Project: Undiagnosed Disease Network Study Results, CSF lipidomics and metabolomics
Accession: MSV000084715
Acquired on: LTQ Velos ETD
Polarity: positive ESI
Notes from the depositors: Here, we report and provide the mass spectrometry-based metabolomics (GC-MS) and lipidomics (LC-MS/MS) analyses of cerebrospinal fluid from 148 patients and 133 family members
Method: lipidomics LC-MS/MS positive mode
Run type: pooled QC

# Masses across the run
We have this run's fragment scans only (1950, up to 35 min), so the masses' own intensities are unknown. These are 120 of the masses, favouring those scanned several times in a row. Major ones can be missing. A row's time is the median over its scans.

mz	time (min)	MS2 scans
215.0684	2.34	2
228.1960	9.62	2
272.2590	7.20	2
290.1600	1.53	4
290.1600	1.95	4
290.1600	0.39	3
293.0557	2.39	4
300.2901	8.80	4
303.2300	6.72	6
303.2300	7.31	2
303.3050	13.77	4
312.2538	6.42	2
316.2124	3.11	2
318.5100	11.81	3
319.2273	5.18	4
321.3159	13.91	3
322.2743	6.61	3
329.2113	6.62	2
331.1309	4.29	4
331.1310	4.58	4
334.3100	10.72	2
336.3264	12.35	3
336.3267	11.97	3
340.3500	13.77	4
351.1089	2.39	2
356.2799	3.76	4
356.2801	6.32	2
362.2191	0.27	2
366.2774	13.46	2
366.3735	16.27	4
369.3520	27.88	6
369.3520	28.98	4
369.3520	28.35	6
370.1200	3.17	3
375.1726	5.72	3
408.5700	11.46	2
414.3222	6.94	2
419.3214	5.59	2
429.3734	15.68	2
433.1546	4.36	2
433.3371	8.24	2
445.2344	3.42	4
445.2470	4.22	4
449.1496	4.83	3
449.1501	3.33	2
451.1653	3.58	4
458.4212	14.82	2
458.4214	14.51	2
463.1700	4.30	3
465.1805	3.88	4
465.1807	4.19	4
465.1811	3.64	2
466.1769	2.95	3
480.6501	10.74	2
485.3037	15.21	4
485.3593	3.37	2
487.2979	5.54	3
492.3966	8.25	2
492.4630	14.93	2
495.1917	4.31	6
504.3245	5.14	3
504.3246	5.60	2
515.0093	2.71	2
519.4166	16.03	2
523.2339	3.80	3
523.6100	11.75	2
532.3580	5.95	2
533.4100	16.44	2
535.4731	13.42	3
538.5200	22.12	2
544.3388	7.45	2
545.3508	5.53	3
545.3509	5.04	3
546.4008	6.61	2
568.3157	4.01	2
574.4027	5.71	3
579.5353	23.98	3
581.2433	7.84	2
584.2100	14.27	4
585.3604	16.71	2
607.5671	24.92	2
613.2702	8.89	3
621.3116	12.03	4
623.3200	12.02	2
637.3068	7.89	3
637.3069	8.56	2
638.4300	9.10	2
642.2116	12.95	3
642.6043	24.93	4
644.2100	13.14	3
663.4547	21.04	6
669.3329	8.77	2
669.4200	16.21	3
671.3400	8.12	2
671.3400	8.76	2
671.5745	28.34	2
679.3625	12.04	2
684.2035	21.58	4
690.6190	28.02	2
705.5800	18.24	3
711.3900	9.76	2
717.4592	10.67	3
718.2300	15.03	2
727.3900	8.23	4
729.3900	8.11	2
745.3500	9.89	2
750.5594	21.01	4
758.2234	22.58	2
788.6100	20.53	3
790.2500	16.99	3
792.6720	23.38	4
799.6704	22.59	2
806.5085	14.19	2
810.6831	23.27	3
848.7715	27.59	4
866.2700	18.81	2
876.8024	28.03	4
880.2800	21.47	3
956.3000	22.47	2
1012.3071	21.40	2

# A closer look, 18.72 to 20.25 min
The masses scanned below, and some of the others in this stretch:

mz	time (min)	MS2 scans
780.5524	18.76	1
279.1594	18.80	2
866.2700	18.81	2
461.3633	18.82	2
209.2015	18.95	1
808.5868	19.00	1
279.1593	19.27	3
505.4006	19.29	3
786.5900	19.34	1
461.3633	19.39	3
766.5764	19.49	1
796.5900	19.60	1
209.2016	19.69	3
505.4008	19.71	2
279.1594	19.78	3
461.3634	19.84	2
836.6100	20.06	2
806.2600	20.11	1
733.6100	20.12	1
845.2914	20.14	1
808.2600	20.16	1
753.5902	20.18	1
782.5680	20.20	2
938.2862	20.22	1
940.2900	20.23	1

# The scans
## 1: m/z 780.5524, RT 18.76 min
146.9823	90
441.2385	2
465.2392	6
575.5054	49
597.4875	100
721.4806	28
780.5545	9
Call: Likely formula C42H80NO8P ([M+Na]+, ion C42H80NNaO8P+).
Peak assignments:
- 146.9823 C2H5NaO4P+
- 465.2392 C23H39NaO6P+
- 575.5054 C37H67O4+
- 721.4806 C39H71NaO8P+ (C3H9N lost)
- 780.5545 precursor

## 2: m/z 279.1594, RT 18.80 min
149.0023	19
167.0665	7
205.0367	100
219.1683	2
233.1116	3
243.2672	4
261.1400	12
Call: Composition C16H23O4+; not identified further. This scan alone may not settle the call. Much of the strong signal is not assigned to this ion.

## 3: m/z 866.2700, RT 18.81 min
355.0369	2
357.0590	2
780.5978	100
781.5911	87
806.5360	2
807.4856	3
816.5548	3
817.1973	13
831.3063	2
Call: Likely siloxane background ion. This scan alone may not settle the call.

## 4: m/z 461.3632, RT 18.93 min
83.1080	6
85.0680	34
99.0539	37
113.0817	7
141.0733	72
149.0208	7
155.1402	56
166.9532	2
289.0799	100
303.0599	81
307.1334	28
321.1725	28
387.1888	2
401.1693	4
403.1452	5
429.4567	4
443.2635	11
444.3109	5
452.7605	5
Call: Composition C29H49O4+; not identified further. This scan alone may not settle the call. Much of the strong signal is not assigned to this ion.

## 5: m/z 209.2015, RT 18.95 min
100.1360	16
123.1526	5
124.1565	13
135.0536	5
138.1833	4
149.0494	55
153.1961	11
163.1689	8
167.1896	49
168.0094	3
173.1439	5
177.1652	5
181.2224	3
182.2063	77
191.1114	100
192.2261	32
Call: Composition C13H25N2+; not identified further. This scan alone may not settle the call.

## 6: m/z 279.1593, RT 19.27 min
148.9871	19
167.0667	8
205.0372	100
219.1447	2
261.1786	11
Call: Composition C16H23O4+; not identified further. This scan alone may not settle the call. Much of the strong signal is not assigned to this ion.

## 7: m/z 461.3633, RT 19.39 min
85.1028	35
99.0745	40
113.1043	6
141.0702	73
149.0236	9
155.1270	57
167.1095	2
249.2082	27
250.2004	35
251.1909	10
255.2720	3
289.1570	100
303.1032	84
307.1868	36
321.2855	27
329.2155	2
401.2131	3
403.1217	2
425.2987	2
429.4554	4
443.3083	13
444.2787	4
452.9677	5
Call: Best ion formula, uncertain: C29H49O4+. This scan alone may not settle the call. Much of the strong signal is not assigned to this ion.

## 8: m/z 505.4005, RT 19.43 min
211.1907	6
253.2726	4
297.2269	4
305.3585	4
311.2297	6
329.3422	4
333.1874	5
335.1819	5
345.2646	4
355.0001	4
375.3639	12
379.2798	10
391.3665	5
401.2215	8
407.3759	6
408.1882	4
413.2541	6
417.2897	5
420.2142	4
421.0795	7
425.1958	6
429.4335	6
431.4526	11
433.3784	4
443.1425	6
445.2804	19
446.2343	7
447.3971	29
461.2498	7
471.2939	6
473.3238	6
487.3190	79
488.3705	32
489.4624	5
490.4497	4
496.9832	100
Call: Best ion formula, uncertain: C30H53N2O4+. This scan alone may not settle the call.

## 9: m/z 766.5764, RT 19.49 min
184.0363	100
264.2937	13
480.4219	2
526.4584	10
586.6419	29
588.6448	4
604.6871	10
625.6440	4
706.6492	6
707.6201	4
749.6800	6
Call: Best ion formula, uncertain: C44H81NO7P+.

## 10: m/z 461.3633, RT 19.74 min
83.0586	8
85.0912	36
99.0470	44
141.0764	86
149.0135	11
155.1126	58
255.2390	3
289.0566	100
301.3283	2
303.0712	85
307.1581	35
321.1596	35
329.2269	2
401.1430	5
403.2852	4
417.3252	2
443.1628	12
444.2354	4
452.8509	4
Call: Best ion formula, uncertain: C29H49O4+. This scan alone may not settle the call. Much of the strong signal is not assigned to this ion.

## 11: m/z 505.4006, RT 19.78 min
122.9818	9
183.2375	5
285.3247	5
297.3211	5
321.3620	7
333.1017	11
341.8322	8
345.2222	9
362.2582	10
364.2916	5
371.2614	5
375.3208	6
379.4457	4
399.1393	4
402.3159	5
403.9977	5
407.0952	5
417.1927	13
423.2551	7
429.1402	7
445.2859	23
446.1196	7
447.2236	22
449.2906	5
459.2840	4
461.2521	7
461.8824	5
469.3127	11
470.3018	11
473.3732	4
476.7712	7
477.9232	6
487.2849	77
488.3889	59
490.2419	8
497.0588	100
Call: Best ion formula, uncertain: C30H53N2O4+. This scan alone may not settle the call. Much of the strong signal is not assigned to this ion.

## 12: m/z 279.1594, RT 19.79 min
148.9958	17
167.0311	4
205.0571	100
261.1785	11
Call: Composition C16H23O4+; not identified further. This scan alone may not settle the call. Much of the strong signal is not assigned to this ion.

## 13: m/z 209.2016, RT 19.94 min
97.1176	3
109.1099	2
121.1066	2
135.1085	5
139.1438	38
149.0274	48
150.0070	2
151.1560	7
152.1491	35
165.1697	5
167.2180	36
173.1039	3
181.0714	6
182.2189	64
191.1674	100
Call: Composition C13H25N2+; not identified further. This scan alone may not settle the call.

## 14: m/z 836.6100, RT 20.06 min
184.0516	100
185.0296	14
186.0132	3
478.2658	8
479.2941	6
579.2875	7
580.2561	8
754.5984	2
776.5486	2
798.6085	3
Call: Best ion formula, uncertain: C44H86NO13+. This scan alone may not settle the call.
Peak assignments:
- 184.0516 C12H8O2+•
- 185.0296 C4H9O8+
- 478.2658 C22H40NO10+

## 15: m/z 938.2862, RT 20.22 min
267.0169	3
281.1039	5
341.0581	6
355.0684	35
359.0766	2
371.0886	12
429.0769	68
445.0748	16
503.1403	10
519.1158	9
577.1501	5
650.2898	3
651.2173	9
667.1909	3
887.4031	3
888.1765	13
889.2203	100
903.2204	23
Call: Likely siloxane background ion. This scan alone may not settle the call.

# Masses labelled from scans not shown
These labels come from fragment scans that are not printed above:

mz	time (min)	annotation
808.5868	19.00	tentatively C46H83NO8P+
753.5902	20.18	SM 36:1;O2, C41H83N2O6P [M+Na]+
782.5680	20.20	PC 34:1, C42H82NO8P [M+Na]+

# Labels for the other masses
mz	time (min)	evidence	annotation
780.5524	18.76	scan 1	probably C42H80NO8P [M+Na]+
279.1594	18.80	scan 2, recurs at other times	probably C16H23O4+ (the spectrum may be mixed) (perhaps background, or a peak's tail)
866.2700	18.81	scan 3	probably a siloxane background ion
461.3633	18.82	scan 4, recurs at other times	probably C29H49O4+ (the spectrum may be mixed) (perhaps background, or a peak's tail)
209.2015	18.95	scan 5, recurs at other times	probably C13H25N2+ (perhaps background, or a peak's tail)
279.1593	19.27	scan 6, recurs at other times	probably C16H23O4+ (the spectrum may be mixed) (perhaps background, or a peak's tail)
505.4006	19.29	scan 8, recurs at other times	tentatively C30H53N2O4+ (perhaps background, or a peak's tail)
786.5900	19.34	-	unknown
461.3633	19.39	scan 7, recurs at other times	tentatively C29H49O4+ (the spectrum may be mixed) (perhaps background, or a peak's tail)
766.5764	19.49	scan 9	tentatively C44H81NO7P+
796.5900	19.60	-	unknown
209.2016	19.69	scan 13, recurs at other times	probably C13H25N2+ (perhaps background, or a peak's tail)
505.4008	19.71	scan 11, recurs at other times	tentatively C30H53N2O4+ (the spectrum may be mixed) (perhaps background, or a peak's tail)
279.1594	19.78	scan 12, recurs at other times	probably C16H23O4+ (the spectrum may be mixed) (perhaps background, or a peak's tail)
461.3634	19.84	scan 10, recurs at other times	tentatively C29H49O4+ (the spectrum may be mixed) (perhaps background, or a peak's tail)
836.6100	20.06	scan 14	tentatively C44H86NO13+
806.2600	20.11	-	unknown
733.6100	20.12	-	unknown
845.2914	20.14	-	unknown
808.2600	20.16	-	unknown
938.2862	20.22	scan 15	probably a siloxane background ion
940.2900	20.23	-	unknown